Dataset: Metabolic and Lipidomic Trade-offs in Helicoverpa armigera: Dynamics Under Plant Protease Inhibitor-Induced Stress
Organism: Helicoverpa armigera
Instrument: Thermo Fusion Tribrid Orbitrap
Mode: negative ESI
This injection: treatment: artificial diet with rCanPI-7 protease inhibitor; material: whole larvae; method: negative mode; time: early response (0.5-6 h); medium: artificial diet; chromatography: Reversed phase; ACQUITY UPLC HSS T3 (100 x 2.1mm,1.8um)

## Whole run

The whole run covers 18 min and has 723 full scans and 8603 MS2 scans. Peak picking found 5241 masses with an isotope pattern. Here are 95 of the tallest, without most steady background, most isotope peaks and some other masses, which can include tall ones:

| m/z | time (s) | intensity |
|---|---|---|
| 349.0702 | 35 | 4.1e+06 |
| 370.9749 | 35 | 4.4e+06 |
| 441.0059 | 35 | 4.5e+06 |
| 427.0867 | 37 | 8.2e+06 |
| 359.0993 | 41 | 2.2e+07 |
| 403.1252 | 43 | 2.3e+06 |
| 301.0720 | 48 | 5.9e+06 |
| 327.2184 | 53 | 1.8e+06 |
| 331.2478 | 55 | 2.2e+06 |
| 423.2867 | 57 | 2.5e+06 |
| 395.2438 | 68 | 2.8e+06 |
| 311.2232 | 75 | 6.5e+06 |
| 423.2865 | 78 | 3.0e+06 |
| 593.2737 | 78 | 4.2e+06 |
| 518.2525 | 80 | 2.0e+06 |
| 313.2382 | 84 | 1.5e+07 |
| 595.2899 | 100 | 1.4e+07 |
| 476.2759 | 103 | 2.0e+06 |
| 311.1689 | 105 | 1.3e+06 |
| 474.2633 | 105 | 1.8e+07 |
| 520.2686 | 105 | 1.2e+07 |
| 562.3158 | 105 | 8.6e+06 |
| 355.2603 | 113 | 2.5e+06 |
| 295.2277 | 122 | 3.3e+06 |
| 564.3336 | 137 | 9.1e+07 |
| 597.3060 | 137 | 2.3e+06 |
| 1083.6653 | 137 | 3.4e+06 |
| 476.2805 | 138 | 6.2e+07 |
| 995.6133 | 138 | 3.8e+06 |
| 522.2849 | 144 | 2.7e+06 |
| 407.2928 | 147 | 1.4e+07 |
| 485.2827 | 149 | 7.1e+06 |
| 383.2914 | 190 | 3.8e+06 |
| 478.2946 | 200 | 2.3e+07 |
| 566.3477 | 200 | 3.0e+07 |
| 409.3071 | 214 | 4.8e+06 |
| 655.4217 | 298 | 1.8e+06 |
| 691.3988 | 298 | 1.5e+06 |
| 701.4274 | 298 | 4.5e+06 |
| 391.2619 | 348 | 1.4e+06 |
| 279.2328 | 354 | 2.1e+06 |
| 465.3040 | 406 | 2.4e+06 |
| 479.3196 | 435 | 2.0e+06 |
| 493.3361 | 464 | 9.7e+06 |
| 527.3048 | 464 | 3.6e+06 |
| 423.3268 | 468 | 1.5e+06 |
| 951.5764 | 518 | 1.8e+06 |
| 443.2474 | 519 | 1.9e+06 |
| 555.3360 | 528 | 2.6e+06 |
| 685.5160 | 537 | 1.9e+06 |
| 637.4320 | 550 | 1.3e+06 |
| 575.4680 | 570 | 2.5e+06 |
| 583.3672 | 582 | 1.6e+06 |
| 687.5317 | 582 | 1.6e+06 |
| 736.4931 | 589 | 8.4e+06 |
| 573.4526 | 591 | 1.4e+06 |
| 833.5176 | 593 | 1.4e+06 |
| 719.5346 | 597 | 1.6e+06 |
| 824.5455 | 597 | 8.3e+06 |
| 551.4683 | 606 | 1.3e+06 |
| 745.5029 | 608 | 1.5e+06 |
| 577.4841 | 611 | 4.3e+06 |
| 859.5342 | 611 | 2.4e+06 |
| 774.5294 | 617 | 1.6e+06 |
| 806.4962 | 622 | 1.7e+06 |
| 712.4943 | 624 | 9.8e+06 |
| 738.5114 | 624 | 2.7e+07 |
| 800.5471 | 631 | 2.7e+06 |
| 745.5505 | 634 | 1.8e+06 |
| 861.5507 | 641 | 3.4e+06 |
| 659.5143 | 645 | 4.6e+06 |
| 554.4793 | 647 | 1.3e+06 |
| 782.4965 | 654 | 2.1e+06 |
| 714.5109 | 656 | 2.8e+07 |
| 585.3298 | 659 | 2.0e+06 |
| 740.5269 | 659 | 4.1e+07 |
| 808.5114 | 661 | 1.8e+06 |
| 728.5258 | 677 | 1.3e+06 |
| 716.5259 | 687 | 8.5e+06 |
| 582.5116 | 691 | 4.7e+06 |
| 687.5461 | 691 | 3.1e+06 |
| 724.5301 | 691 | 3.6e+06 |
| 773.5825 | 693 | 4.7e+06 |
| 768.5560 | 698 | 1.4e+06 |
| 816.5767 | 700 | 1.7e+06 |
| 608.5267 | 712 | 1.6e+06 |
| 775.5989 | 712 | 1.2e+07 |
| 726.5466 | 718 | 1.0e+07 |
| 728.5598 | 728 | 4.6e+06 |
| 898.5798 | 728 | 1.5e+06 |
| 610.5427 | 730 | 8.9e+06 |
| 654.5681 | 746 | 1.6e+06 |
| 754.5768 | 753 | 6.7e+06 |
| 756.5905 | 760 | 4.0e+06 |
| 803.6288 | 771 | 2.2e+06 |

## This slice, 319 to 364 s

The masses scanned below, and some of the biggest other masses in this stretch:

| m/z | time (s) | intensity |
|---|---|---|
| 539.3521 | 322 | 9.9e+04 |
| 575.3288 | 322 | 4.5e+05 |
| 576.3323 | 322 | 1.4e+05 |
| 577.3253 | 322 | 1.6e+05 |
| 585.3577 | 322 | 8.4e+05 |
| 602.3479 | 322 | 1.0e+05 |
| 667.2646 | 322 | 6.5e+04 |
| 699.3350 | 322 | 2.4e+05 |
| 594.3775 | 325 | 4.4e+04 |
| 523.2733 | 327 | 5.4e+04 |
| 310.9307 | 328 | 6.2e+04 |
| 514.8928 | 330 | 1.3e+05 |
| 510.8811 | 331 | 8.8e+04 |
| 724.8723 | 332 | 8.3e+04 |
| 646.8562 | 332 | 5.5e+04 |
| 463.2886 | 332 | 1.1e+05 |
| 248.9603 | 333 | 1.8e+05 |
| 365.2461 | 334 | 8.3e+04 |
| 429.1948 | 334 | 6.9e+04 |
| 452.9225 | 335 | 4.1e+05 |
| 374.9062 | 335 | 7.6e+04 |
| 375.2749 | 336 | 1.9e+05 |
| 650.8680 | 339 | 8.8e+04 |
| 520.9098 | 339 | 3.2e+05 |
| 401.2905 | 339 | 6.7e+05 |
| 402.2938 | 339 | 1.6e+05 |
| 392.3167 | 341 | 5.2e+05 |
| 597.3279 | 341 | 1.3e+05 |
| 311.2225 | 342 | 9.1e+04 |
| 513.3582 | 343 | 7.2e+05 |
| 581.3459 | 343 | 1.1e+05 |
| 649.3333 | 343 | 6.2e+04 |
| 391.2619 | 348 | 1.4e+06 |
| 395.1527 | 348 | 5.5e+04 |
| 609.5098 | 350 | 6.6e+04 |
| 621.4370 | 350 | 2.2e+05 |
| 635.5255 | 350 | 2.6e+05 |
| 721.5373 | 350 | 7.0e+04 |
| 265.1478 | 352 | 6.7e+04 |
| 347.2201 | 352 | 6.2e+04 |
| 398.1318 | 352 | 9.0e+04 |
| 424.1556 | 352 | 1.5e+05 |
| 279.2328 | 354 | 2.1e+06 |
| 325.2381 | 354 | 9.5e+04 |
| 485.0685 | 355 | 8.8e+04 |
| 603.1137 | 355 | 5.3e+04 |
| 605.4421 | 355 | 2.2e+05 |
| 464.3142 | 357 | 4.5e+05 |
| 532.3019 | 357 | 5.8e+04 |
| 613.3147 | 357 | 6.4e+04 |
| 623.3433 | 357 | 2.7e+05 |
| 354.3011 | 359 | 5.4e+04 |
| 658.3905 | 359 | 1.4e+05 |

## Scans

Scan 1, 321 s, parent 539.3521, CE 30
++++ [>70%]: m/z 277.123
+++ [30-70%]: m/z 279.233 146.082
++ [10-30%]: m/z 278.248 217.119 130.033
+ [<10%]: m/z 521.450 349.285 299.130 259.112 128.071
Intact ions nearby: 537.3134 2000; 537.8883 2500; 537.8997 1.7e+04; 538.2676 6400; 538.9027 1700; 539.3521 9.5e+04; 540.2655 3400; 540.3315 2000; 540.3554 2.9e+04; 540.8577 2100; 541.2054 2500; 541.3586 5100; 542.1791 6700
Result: Likely formula C29H52N2O5S ([M-H]-, ion C29H51N2O5S-). Estimated probability 0.97. Class: Fatty Acyls.
Chance of each structure for C29H52N2O5S [M-H]-: CCCCCC=CCC=CCCCCCCCC(=O)SCCNC(=O)CCNC(=O)C(O)C(C)(C)CO (in silico), p=14% | CCCCCC=CCC=CCCCCCCCC(=O)OCC(C)(C)C(O)C(=O)NCCC(=O)NCCS (in silico), p=5% | other, p=81%
Assigned peaks: 349.285: C21H37N2O2- | 279.233: C18H31O2- | 278.248: C18H32NO- | 217.119: C9H17N2O4- | 146.082: C6H12NO3- | 130.033: C5H8NOS- | 128.071: C6H10NO2-

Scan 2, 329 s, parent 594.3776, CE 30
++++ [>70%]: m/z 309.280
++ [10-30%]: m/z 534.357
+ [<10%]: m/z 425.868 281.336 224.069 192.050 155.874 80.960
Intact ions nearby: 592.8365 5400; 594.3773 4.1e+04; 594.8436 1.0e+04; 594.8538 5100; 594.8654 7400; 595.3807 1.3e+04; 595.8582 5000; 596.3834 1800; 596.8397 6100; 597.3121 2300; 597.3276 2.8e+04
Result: LPC 20:1, C28H56NO7P, [M+HCOO]-; lysophosphatidylcholine by its class-specific fragments.
Assigned peaks: 534.357: C27H53NO7P- loss of C2H4O2 | 309.280: C20H37O2- | 224.069: C7H15NO5P-

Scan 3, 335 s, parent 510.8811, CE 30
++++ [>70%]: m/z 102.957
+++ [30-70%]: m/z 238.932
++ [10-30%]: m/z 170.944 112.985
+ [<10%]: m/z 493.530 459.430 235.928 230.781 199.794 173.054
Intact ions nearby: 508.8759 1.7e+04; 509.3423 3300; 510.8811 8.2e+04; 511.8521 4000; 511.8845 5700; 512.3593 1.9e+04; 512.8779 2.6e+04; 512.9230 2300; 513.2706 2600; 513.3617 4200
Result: Reads as inorganic or metal-containing ion. Estimated probability 0.80.

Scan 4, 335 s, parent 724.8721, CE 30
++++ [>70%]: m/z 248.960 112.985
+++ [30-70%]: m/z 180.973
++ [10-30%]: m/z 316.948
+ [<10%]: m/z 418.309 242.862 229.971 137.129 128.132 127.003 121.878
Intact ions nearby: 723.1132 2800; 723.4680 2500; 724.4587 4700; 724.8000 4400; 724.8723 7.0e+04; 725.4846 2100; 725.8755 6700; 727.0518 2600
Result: Probably not a sample metabolite as such: salt cluster ion, C11H7O18F6Na8-. Estimated probability 0.87.

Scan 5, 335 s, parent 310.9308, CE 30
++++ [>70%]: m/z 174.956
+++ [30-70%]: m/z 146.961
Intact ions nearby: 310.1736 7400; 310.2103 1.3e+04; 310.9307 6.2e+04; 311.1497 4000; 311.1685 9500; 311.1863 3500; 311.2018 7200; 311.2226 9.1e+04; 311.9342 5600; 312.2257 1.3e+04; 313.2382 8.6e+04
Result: Reads as inorganic or metal-containing ion. Estimated probability 0.80. The spectrum may be mixed.

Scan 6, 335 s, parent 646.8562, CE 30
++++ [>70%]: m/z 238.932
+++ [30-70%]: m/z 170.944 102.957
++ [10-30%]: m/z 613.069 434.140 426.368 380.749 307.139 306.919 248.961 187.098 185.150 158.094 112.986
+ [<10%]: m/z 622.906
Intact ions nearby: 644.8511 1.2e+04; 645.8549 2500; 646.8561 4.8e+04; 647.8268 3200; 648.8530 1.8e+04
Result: Reads as inorganic or metal-containing ion. Estimated probability 0.80.

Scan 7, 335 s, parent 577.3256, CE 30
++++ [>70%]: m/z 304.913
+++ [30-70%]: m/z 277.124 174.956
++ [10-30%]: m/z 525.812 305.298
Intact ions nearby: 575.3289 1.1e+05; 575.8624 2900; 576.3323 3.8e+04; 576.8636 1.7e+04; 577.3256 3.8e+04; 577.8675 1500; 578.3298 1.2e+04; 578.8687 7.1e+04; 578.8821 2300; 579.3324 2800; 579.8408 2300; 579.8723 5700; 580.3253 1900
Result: Best ion formula, uncertain: C29H52ClN2O5S-. The selected precursor is its M+2 isotope peak.

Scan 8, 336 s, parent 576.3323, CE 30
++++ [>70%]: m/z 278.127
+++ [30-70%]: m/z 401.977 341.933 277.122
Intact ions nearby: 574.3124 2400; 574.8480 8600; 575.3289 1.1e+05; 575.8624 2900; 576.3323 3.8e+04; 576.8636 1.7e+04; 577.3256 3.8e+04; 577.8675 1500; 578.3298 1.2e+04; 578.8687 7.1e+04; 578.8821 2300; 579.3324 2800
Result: Likely formula C29H52N2O5S ([M+Cl]-, ion C29H52ClN2O5S-). The selected precursor is its M+1 isotope peak. Estimated probability 0.71.

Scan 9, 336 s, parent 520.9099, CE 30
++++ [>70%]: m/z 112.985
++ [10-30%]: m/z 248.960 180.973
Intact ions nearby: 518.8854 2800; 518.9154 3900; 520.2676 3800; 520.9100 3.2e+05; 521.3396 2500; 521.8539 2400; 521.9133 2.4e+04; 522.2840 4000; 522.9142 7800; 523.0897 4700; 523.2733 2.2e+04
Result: Reads as inorganic or metal-containing ion. Estimated probability 0.80.

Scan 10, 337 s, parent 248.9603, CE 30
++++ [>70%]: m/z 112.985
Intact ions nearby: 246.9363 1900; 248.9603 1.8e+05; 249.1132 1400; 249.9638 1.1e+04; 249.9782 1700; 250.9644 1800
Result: Reads as inorganic or metal-containing ion. Estimated probability 0.65.

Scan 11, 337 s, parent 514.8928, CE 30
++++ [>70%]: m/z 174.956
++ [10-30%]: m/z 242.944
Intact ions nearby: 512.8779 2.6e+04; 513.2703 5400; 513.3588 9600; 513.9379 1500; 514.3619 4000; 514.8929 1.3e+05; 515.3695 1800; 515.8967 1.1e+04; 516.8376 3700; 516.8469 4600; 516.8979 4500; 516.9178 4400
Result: Reads as inorganic or metal-containing ion. This scan alone may not settle the call. Estimated probability 0.78.

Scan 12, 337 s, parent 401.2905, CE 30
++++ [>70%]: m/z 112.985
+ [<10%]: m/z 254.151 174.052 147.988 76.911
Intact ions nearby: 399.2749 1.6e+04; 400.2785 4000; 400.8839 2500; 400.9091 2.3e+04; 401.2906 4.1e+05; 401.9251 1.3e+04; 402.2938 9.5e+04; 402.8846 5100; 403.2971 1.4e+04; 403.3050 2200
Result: Best ion formula, uncertain: C22H41O6-. Much of the strong signal is not assigned to this ion.

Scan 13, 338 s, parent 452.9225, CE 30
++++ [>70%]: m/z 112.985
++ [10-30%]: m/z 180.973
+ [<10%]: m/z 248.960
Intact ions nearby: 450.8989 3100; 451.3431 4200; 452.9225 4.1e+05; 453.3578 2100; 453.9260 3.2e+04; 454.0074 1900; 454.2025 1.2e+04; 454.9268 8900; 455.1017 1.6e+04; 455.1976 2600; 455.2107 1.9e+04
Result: Probably not a sample metabolite as such: salt cluster ion, C7H7O14Na6-. Estimated probability 0.96.

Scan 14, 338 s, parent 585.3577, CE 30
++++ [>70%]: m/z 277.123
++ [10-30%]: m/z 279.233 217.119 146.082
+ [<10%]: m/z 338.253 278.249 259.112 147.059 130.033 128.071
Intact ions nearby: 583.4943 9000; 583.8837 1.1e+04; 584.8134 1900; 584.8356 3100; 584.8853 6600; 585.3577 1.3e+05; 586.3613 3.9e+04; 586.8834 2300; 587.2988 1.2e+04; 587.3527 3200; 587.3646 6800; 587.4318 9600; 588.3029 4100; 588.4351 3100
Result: This mass peaks at the same time as that of scan 1, and together they fit one molecule, C29H52N2O5S, as [M-H]- there and [M+HCOO]- here. That would make the ion C30H53N2O7S-.
Assigned peaks: 279.233: C18H31O2- | 278.249: C18H32NO- | 217.119: C9H17N2O4- | 146.082: C6H12NO3- | 130.033: C5H8NOS-

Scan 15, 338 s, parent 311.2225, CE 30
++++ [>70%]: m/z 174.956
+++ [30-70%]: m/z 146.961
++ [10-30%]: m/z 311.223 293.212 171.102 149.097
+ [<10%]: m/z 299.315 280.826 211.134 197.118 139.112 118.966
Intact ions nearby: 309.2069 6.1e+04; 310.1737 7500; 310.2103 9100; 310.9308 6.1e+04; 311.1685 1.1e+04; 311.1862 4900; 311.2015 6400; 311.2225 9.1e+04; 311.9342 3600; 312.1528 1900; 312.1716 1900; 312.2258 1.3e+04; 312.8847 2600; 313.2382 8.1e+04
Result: Best ion formula, uncertain: C18H31O4-. Much of the strong signal is not assigned to this ion.

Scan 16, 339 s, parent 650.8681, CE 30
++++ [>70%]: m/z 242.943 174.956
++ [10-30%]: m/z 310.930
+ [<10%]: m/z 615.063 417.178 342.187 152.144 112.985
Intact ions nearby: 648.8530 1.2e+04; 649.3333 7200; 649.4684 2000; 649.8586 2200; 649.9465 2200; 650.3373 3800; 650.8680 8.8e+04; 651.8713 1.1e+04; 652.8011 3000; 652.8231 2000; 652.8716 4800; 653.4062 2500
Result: Reads as inorganic or metal-containing ion. This scan alone may not settle the call. Estimated probability 0.78.

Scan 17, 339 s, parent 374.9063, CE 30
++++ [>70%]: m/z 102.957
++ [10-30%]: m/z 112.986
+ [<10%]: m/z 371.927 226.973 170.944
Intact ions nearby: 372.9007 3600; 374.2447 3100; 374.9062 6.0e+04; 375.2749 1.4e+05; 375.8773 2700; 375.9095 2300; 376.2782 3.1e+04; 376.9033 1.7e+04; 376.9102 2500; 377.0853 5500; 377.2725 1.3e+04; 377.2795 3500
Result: Probably not a sample metabolite as such: salt cluster ion, C5H5O10ClNa5-. Estimated probability 0.97. The spectrum may be mixed.

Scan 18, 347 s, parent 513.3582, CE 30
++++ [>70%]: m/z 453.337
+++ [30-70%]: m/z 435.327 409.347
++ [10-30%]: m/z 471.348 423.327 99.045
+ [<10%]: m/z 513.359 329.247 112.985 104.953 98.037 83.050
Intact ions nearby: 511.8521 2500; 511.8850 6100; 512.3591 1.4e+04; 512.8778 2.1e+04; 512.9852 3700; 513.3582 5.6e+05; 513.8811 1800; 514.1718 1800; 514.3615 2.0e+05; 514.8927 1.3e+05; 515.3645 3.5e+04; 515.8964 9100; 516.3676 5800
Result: Best ion formula, uncertain: C32H49O5-. Estimated probability 0.83.
Assigned peaks: 513.359: precursor | 471.348: C30H47O4- loss of C2H2O | 453.337: C30H45O3- loss of C2H4O2 | 435.327: C30H43O2- loss of C2H6O3 | 423.327: C29H43O2- loss of C3H6O3 | 409.347: C29H45O- | 99.045: C5H7O2- | 83.050: C5H7O-

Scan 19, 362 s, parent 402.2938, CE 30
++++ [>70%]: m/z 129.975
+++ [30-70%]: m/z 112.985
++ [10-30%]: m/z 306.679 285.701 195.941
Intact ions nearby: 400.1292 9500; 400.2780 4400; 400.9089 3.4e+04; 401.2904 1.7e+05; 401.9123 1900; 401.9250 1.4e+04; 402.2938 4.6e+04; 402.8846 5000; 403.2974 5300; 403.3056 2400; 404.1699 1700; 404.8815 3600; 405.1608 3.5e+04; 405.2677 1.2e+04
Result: Best ion formula, uncertain: C22H41O6-. The selected precursor is its M+1 isotope peak.

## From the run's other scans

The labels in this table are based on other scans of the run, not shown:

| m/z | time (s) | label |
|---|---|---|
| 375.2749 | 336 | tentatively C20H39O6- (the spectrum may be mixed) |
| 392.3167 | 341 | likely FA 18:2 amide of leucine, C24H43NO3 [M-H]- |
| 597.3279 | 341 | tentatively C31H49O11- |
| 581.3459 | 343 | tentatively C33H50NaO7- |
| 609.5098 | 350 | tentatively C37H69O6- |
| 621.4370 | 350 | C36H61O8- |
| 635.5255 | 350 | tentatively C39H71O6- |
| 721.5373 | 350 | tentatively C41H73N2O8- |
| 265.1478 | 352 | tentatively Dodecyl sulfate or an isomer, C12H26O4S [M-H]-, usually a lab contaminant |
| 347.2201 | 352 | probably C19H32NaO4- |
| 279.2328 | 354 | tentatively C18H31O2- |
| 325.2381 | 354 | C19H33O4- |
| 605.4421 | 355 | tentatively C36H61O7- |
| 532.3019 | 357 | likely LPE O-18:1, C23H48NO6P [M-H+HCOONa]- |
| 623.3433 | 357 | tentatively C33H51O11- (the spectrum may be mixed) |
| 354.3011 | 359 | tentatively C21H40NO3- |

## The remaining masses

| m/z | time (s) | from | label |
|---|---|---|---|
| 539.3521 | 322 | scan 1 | probably C29H52N2O5S [M-H]- |
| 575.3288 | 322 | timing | probably [M+Cl]- of the molecule that gives 539.3521 (C29H52N2O5S) |
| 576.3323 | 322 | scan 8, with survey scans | probably an isotope peak of 575.3288 |
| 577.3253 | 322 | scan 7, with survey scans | probably an isotope peak of 575.3288 |
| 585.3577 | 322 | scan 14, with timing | probably [M+HCOO]- of the molecule that gives 539.3521 (C29H52N2O5S) |
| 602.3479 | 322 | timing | probably [M+NO3]- of the molecule that gives 539.3521 (C29H52N2O5S) |
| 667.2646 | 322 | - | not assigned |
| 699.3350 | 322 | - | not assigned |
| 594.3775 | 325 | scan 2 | LPC 20:1, C28H56NO7P [M+HCOO]- |
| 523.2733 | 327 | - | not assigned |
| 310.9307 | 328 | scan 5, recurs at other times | probably an inorganic or metal-containing ion (perhaps background, or a peak's tail) |
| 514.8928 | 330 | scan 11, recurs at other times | probably an inorganic or metal-containing ion (perhaps background, or a peak's tail) |
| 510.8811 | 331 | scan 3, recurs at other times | probably an inorganic or metal-containing ion (perhaps background, or a peak's tail) |
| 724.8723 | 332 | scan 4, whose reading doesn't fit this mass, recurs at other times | not assigned (perhaps background, or a peak's tail) |
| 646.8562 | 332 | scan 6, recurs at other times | probably an inorganic or metal-containing ion (perhaps background, or a peak's tail) |
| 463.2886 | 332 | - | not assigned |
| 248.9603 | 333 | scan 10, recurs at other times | probably an inorganic or metal-containing ion (perhaps background, or a peak's tail) |
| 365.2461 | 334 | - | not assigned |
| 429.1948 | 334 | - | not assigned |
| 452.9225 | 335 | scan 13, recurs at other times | probably a salt cluster ion (perhaps background, or a peak's tail) |
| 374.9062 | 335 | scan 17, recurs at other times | probably a salt cluster ion (perhaps background, or a peak's tail) |
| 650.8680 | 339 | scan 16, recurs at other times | probably an inorganic or metal-containing ion (perhaps background, or a peak's tail) |
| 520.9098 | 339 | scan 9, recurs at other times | probably an inorganic or metal-containing ion (perhaps background, or a peak's tail) |
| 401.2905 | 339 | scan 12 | tentatively C22H41O6- (the spectrum may be mixed) |
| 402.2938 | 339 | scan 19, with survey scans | probably an isotope peak of 401.2905 |
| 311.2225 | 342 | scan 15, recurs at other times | tentatively C18H31O4- (the spectrum may be mixed) (perhaps background, or a peak's tail) |
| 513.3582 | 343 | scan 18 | tentatively C32H49O5- |
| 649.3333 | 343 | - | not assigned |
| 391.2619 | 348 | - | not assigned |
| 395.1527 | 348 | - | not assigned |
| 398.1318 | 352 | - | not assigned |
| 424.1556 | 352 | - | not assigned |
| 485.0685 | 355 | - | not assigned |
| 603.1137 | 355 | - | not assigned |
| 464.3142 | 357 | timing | probably [M-H]- of the molecule that gives 532.3019 (likely LPE O-18:1) |
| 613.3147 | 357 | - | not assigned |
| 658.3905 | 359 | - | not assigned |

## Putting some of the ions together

- At 322 s, 4 masses probably come from one molecule, C29H52N2O5S: 539.3521 [M-H]-, 585.3577 [M+HCOO]-, 575.3288 [M+Cl]- and 602.3479 [M+NO3]-.
- At 357 s, 2 masses probably come from one molecule, likely LPE O-18:1 (C23H48NO6P): 532.3019 [M-H+HCOONa]- and 464.3142 [M-H]-.